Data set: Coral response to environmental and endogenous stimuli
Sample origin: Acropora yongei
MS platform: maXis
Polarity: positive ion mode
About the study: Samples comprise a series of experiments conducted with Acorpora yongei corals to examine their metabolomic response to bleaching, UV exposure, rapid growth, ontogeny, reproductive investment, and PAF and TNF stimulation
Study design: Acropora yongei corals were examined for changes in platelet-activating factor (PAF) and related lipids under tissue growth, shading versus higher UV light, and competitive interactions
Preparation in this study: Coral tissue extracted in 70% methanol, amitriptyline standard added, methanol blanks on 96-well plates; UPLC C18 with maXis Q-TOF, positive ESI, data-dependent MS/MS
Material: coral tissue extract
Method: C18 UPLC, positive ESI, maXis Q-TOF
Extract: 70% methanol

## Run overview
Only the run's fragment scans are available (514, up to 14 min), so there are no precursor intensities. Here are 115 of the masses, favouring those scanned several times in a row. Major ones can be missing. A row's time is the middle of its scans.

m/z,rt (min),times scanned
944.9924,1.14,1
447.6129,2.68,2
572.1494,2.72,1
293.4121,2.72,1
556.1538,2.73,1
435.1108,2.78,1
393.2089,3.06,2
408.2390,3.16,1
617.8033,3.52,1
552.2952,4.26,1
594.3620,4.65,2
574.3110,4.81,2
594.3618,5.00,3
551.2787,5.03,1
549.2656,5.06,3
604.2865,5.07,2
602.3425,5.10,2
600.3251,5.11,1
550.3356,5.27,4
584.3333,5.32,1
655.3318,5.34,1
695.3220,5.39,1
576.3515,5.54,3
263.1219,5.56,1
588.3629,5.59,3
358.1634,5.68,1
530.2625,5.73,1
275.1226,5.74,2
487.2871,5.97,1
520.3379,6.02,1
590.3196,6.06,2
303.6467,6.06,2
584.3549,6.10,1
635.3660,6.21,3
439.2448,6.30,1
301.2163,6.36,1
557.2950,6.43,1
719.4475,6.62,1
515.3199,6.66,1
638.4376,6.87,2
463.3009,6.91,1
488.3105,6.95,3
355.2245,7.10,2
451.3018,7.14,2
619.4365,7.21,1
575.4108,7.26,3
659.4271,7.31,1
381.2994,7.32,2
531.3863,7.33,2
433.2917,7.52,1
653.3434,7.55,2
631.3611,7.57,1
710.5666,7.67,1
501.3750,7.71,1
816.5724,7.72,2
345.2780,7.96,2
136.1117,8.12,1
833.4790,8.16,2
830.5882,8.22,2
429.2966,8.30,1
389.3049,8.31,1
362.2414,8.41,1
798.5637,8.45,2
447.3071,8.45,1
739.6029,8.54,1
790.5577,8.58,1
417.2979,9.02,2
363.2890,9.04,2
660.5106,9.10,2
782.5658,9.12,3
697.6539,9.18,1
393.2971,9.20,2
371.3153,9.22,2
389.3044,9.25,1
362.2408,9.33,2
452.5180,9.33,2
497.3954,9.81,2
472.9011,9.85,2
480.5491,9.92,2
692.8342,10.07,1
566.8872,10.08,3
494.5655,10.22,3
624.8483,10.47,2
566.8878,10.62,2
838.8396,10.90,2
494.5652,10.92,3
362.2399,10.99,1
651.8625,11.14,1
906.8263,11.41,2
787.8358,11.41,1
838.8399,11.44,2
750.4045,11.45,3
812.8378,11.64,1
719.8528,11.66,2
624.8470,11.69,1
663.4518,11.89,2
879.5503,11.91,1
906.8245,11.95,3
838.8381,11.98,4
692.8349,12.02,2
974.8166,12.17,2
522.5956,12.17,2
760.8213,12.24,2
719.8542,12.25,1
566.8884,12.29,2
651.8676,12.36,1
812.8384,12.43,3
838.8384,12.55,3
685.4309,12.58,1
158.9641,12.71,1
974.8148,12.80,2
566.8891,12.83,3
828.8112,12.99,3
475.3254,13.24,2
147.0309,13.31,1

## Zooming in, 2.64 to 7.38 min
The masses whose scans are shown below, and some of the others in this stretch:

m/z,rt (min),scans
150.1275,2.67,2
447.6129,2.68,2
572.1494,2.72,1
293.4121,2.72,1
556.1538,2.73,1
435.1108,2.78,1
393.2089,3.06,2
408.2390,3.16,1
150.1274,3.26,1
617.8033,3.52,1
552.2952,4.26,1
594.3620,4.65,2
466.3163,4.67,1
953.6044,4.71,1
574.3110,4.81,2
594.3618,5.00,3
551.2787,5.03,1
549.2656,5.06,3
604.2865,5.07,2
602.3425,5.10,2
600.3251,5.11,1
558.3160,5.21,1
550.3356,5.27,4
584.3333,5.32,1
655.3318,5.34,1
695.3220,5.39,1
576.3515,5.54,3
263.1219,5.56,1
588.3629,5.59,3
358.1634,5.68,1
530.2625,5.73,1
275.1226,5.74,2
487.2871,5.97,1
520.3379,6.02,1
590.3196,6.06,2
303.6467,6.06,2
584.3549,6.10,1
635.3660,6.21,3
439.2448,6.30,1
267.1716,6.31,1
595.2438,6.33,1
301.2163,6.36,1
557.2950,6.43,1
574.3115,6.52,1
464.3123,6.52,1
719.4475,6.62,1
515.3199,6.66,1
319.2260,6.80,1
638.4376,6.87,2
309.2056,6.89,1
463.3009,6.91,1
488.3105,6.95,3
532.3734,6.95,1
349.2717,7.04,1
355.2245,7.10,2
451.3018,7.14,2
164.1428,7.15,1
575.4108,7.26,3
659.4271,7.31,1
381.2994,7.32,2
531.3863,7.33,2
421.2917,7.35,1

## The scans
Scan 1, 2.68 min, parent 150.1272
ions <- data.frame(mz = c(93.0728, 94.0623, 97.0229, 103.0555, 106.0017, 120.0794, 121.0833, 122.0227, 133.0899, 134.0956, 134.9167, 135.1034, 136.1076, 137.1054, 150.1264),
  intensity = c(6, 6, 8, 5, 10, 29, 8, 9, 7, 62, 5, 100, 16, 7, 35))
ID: Ion formula probably C10H16N+. A better scan would help confirm this.
Fragment ions: m/z 150.1264 precursor | m/z 134.0956 C9H12N+ (CH4 lost) | m/z 120.0794 C8H10N+ (C2H6 lost)

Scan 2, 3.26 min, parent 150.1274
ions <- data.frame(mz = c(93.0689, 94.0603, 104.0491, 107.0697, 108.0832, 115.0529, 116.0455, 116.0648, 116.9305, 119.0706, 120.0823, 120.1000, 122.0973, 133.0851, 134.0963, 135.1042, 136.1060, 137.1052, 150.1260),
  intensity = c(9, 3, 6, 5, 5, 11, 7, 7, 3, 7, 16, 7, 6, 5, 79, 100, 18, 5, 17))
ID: Ion formula probably C10H16N+. A better scan would help confirm this.
Fragment ions: m/z 150.1260 precursor | m/z 134.0963 C9H12N+ (CH4 lost) | m/z 122.0973 C8H12N+ (C2H4 lost) | m/z 120.0823 C8H10N+ (C2H6 lost) | m/z 93.0689 C7H9+ (C3H7N lost)

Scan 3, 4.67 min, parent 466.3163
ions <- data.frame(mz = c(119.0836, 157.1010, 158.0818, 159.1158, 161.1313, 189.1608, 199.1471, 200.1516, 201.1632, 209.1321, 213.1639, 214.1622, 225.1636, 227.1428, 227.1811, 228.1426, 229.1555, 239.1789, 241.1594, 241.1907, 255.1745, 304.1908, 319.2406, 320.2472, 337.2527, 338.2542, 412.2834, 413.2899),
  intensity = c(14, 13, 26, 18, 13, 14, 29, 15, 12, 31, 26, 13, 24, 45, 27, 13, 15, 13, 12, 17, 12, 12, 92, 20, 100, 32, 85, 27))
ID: [M+H]+ of C26H43NO6, probably glycocholic acid, CC(CCC(=O)NCC(=O)O)C1CCC2C3C(O)CC4CC(O)CCC4(C)C3CC(O)C12C. Likely class: Steroids and steroid derivatives.
Candidates for C26H43NO6 [M+H]+, with the chance of each: glycocholic acid, CC(CCC(=O)NCC(=O)O)C1CCC2C3C(O)CC4CC(O)CCC4(C)C3CC(O)C12C, p=86% | not listed, p=14%
Fragment ions: m/z 413.2899 C23H41O6+ (C3H3N lost) | m/z 412.2834 C26H38NO3+ (3 H2O lost) | m/z 337.2527 C24H33O+ | m/z 319.2406 C24H31+ | m/z 304.1908 C18H26NO3+ (C8H18O3 lost) | m/z 255.1745 C18H23O+ | m/z 241.1594 C17H21O+ | m/z 239.1789 C18H23+ | m/z 227.1811 C17H23+ | m/z 227.1428 C16H19O+ | m/z 225.1636 C17H21+ | m/z 213.1639 C16H21+ | m/z 209.1321 C16H17+ | m/z 201.1632 C15H21+ | m/z 199.1471 C15H19+ | m/z 161.1313 C12H17+ | m/z 159.1158 C12H15+ | m/z 158.0818 C7H12NO3+ from *C(C)CCC(=O)NCC(=O)O | m/z 157.1010 C12H13+ | m/z 119.0836 C9H11+

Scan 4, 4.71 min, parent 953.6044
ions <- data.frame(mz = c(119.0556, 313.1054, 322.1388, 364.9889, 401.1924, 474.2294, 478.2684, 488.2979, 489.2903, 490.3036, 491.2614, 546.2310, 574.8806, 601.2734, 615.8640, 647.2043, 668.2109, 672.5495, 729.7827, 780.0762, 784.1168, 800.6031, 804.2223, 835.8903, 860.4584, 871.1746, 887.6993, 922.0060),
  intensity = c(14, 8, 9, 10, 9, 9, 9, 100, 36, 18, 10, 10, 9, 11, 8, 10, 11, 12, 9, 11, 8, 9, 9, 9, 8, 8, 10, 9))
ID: Comes out with scan 3, and the two masses fit one molecule, C26H43NO6, as [M+H]+ there and [2M+Na]+ here. So this ion is probably C52H86N2NaO12+.

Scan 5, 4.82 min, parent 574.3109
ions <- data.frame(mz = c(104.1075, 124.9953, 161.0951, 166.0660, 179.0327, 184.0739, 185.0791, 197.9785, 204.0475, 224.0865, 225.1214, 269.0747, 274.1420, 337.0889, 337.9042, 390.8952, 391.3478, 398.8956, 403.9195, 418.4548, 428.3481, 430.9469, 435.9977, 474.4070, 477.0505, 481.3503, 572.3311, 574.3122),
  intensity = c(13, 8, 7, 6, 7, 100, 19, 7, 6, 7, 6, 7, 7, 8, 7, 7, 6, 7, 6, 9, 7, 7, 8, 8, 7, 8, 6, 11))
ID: Ion formula probably C28H49NO9P+. A better scan would help confirm this.
Fragment ions: m/z 574.3122 precursor | m/z 481.3503 C28H49O6+ (NO3P lost) | m/z 197.9785 C3H5NO7P+ | m/z 179.0327 C9H7O4+ | m/z 166.0660 C12H8N+ | m/z 161.0951 C11H13O+ | m/z 104.1075 C5H14NO+

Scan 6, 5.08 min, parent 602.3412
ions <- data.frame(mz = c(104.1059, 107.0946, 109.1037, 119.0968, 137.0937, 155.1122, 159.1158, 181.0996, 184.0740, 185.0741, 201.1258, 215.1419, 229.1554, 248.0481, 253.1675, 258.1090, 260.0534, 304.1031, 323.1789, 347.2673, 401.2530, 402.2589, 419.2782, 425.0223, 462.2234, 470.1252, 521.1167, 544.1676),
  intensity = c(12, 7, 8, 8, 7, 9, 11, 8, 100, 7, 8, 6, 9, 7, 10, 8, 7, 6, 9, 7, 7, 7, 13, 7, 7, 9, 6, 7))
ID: Ion formula probably C30H53NO9P+. A better scan would help confirm this.
Fragment ions: m/z 462.2234 C21H37NO8P+ (C9H16O lost) | m/z 419.2782 C25H39O5+ (C5H14NO4P lost) | m/z 402.2589 C17H41NO7P+ | m/z 258.1090 C8H21NO6P+ | m/z 215.1419 C15H19O+ | m/z 201.1258 C14H17O+ | m/z 159.1158 C12H15+ | m/z 104.1059 C5H14NO+

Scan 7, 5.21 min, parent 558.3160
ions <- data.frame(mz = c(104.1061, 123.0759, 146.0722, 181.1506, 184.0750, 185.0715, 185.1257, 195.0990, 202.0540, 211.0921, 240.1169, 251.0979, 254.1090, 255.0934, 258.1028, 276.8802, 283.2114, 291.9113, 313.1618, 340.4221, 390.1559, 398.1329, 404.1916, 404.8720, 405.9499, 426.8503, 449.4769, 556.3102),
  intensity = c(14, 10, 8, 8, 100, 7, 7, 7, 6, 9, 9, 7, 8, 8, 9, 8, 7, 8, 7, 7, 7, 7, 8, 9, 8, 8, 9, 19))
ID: Ion formula probably C28H49NO8P+. A better scan would help confirm this.
Fragment ions: m/z 104.1061 C5H14NO+

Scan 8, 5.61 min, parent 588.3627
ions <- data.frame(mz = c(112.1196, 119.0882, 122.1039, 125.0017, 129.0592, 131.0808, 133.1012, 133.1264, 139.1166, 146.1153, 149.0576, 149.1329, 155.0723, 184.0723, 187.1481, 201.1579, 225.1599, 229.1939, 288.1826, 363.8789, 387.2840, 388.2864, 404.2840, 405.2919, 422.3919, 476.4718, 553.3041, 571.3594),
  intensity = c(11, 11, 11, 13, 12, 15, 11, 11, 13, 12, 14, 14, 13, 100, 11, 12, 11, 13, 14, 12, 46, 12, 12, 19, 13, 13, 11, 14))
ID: A weak lead: PC 22:3, C30H54NO8P, [M+H]+. A better scan would help confirm this.
Fragment ions: m/z 288.1826 C14H26NO5+ | m/z 229.1939 C17H25+ | m/z 225.1599 C10H26O3P+ | m/z 187.1481 C14H19+ | m/z 184.0723 C5H15NO4P+ | m/z 149.1329 C11H17+ | m/z 133.1012 C10H13+

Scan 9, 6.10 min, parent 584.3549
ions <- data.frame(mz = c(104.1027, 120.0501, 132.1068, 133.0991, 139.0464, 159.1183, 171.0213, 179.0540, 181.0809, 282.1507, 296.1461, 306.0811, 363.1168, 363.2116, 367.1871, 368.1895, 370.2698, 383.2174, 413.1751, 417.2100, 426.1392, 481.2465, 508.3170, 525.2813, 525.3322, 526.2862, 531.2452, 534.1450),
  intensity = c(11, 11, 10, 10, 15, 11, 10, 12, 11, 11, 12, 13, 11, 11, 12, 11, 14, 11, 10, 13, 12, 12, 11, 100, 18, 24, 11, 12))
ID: Ion formula probably C32H51NNaO7+. This ion alone may not settle the call.
Fragment ions: m/z 525.2813 C29H42NaO7+ (C3H9N lost) | m/z 367.1871 C21H28NaO4+ | m/z 363.2116 C19H32NaO5+ | m/z 282.1507 C18H20NO2+ | m/z 179.0540 C6H11O6+ | m/z 159.1183 C12H15+

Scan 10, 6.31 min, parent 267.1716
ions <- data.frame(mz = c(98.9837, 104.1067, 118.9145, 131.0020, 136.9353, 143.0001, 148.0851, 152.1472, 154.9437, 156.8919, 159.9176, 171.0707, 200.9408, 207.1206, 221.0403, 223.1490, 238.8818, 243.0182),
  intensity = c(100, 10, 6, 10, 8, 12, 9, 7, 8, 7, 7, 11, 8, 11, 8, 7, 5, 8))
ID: Ion formula probably C12H28O4P+.
Fragment ions: m/z 98.9837 H4O4P+ (C12H24 lost)

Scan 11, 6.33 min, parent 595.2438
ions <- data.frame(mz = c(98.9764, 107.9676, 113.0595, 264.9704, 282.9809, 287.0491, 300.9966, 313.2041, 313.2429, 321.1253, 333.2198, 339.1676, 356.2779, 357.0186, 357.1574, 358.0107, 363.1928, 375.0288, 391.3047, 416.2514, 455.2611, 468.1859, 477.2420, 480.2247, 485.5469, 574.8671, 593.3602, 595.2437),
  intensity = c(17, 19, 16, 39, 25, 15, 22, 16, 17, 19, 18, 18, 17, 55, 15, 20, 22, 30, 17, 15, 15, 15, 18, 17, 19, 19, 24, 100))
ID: Ion formula probably C28H45KO9P+. This ion alone may not settle the call.
Fragment ions: m/z 595.2437 precursor | m/z 113.0595 C6H9O2+

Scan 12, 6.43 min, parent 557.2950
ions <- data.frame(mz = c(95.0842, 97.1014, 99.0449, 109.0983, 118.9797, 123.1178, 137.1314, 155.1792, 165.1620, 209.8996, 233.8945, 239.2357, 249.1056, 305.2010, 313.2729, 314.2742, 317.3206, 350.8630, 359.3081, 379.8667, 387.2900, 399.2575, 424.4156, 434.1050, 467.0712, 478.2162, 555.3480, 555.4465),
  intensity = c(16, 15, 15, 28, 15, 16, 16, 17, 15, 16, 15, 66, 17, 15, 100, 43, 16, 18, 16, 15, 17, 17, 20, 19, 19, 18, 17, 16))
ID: Ion formula probably C25H49O11S+. A better scan would help confirm this.

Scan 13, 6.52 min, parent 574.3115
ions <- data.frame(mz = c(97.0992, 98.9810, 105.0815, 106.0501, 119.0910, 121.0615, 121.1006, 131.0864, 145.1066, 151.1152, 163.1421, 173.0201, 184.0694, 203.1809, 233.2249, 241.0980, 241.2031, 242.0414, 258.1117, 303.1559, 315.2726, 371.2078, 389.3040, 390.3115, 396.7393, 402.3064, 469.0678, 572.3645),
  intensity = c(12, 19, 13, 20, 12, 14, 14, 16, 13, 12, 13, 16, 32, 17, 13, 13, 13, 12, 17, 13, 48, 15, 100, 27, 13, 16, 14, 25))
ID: Ion formula probably C28H49NO9P+.

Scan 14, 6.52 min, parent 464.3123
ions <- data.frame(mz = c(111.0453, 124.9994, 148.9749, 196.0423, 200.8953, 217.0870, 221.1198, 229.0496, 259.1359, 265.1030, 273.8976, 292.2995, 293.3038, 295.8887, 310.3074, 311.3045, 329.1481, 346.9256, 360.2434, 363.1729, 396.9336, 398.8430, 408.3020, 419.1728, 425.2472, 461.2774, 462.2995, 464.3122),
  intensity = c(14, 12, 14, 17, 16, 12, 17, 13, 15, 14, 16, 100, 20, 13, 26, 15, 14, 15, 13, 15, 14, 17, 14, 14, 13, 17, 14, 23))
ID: Ion formula C23H47NO6P+; adduct and structure open. A better scan would help confirm this.

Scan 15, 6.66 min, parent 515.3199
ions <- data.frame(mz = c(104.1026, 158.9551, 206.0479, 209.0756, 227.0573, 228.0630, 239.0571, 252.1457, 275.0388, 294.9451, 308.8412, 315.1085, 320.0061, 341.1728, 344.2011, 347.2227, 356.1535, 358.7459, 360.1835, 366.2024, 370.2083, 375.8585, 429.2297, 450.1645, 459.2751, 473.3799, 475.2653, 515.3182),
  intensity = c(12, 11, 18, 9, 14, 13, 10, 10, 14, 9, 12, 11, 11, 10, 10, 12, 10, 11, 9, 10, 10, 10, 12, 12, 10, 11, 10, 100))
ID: Ion formula probably C25H48NaO9+. This ion alone may not settle the call.

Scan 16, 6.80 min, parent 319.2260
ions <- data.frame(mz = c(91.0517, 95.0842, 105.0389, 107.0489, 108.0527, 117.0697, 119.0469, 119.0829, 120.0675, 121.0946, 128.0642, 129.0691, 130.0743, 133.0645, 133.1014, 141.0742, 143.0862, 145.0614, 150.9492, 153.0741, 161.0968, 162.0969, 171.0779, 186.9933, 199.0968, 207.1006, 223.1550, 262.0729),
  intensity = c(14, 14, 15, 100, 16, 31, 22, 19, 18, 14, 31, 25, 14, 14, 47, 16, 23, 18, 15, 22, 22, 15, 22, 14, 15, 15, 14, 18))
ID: Ion formula C20H31O3+; adduct and structure open. Much of the strong signal is not assigned to this ion.

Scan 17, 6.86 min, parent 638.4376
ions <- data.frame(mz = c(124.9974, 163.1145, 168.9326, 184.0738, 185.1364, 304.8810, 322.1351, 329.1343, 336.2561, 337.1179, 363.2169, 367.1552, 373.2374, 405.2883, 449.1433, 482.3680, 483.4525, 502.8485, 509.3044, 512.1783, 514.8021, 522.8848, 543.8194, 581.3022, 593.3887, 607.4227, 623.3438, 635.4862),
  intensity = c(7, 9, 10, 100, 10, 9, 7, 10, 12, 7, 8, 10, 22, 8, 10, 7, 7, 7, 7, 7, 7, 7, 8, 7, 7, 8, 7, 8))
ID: A weak lead: PS O-26:0, C32H64NO9P, [M+H]+.
Fragment ions: m/z 367.1552 C15H28O8P+ | m/z 336.2561 C20H34NO3+

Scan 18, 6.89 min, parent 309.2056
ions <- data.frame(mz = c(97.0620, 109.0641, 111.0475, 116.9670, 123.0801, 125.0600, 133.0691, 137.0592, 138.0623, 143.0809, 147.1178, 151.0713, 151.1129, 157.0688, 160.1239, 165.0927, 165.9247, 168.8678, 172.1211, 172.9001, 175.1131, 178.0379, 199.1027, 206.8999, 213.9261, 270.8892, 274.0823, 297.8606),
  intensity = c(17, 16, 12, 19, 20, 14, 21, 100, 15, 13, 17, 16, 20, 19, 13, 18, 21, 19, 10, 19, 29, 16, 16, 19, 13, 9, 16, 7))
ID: Ion formula probably C18H29O4+. Much of the strong signal is not assigned to this ion.

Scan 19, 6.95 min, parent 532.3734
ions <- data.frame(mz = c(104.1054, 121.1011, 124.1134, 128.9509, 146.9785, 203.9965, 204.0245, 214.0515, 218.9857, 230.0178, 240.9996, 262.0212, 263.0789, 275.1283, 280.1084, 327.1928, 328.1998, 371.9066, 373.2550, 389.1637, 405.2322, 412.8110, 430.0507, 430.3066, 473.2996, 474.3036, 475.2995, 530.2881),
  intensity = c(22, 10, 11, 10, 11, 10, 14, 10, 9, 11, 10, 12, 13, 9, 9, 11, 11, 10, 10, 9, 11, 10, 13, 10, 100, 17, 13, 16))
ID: A weak lead: LPC O-18:0, C26H56NO6P, [M+Na]+.
Fragment ions: m/z 473.2996 C23H47NaO6P+ (C3H9N lost) | m/z 328.1998 C15H32NNaO3P+ | m/z 327.1928 C14H32O6P+ | m/z 124.1134 C8H14N+ | m/z 121.1011 C9H13+ | m/z 104.1054 C5H14NO+

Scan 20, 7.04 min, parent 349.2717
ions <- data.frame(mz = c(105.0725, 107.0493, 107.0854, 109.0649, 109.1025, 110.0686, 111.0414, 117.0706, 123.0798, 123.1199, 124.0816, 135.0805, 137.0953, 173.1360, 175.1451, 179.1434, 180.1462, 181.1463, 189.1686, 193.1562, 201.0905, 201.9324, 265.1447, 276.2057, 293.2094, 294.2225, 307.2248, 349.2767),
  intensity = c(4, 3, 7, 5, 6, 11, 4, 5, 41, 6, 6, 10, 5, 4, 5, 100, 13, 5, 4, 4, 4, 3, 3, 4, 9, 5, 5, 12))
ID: Likely formula C22H36O3 ([M+H]+, ion C22H37O3+). A better scan would help confirm this.
Candidates for C22H36O3 [M+H]+, with the chance of each: 12,15-Epoxy-13,14-dimethyleicosa-10,12,14-trienoic acid, CCCCCc1oc(C=CCCCCCCCCC(=O)O)c(C)c1C, p=41% | 10-(4-octylfuran-3-yl)dec-8-enoic acid, CCCCCCCCc1cocc1CC=CCCCCCCC(=O)O, p=3% | not listed, p=56%
Fragment ions: m/z 349.2767 precursor | m/z 307.2248 C19H31O3+ (C3H6 lost) | m/z 293.2094 C18H29O3+ (C4H8 lost) | m/z 179.1434 C12H19O+ (C10H18O2 lost) | m/z 137.0953 C9H13O+ | m/z 135.0805 C9H11O+ | m/z 123.0798 C8H11O+ | m/z 117.0706 C9H9+ | m/z 109.1025 C8H13+ | m/z 109.0649 C7H9O+ | m/z 107.0854 C8H11+

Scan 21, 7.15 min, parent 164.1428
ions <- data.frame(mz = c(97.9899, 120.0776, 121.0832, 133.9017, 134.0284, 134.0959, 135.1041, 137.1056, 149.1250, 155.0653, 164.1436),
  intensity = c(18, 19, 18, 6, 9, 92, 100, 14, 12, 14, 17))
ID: Likely formula C11H17N ([M+H]+, ion C11H18N+). A better scan would help confirm this.
Fragment ions: m/z 164.1436 precursor | m/z 134.0959 C9H12N+ (C2H6 lost)

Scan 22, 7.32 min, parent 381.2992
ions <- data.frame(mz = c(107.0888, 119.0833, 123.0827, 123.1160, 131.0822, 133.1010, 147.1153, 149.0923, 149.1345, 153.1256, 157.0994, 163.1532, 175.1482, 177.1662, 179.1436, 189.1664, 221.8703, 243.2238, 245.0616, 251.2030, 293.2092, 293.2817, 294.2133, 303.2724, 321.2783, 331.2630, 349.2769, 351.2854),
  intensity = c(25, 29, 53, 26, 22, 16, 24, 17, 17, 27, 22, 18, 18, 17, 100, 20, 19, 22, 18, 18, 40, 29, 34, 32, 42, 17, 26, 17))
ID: Ion formula probably C23H41O4+.
Fragment ions: m/z 351.2854 C22H39O3+ (CH2O lost) | m/z 349.2769 C22H37O3+ (CH4O lost) | m/z 331.2630 C22H35O2+ | m/z 321.2783 C21H37O2+ (C2H4O2 lost) | m/z 293.2817 C20H37O+ (C3H4O3 lost) | m/z 293.2092 C18H29O3+ (C5H12O lost) | m/z 251.2030 C16H27O2+ (C7H14O2 lost) | m/z 179.1436 C12H19O+ | m/z 175.1482 C13H19+ | m/z 157.0994 C12H13+ | m/z 153.1256 C10H17O+ | m/z 147.1153 C11H15+ | m/z 133.1010 C10H13+ | m/z 123.1160 C9H15+

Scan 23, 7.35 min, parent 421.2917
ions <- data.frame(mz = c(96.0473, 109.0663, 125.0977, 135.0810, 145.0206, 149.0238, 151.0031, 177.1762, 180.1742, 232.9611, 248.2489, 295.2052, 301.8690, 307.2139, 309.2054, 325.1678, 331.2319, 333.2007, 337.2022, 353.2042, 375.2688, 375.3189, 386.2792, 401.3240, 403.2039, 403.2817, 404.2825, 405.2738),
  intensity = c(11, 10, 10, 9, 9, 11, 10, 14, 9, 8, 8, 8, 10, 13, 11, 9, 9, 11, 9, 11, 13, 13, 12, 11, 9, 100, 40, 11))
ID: Ion formula probably C25H41O5+. A better scan would help confirm this.
Fragment ions: m/z 403.2817 C25H39O4+ (H2O lost) | m/z 337.2022 C19H29O5+ (C6H12 lost) | m/z 309.2054 C18H29O4+ (C7H12O lost) | m/z 149.0238 C8H5O3+ | m/z 135.0810 C9H11O+ | m/z 125.0977 C8H13O+ | m/z 109.0663 C7H9O+

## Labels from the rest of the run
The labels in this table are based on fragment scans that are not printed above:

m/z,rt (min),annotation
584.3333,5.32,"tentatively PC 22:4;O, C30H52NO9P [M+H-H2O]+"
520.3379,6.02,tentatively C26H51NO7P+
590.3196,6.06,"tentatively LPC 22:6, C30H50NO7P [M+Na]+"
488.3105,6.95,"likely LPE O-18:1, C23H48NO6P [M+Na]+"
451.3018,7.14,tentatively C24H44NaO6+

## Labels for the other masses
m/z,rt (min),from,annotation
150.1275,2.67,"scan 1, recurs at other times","tentatively C10H16N+ (perhaps background, or a peak's tail)"
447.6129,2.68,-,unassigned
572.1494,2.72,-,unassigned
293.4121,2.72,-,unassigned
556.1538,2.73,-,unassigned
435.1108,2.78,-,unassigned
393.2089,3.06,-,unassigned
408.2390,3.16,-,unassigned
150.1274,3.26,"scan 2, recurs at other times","tentatively C10H16N+ (perhaps background, or a peak's tail)"
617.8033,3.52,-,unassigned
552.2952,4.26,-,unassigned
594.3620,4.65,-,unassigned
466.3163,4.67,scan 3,"likely glycocholic acid, C26H43NO6 [M+H]+"
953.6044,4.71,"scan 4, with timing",probably [2M+Na]+ of the molecule that gives 466.3163 (likely glycocholic acid)
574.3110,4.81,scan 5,tentatively C28H49NO9P+
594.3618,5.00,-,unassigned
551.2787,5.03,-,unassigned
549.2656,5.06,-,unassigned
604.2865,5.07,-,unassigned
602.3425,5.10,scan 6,tentatively C30H53NO9P+
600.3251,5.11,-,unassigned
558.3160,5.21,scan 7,tentatively C28H49NO8P+
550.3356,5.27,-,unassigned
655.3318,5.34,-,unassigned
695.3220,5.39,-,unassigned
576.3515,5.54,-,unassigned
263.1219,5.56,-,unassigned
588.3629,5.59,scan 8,"tentatively PC 22:3, C30H54NO8P [M+H]+"
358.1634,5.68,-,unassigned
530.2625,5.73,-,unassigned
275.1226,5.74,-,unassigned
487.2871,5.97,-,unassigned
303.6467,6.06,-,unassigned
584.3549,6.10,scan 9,tentatively C32H51NNaO7+
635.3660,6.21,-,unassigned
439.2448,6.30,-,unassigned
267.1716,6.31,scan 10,tentatively C12H28O4P+
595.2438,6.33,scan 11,tentatively C28H45KO9P+
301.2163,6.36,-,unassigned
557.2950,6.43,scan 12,tentatively C25H49O11S+
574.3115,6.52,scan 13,tentatively C28H49NO9P+
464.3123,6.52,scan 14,probably C23H47NO6P+
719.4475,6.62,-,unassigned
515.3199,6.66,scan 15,tentatively C25H48NaO9+
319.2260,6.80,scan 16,probably C20H31O3+ (the spectrum may be mixed)
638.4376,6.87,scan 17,"tentatively PS O-26:0, C32H64NO9P [M+H]+"
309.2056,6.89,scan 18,tentatively C18H29O4+ (the spectrum may be mixed)
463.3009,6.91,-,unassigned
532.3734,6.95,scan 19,"tentatively LPC O-18:0, C26H56NO6P [M+Na]+"
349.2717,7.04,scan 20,probably C22H36O3 [M+H]+
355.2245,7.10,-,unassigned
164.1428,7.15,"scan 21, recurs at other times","probably C11H17N [M+H]+ (perhaps background, or a peak's tail)"
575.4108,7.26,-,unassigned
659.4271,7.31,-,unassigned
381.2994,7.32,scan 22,tentatively C23H41O4+
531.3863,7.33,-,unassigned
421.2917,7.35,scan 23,tentatively C25H41O5+

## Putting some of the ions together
- At 4.67 min, 2 masses probably come from one molecule, likely glycocholic acid (C26H43NO6): 466.3163 [M+H]+ and 953.6044 [2M+Na]+.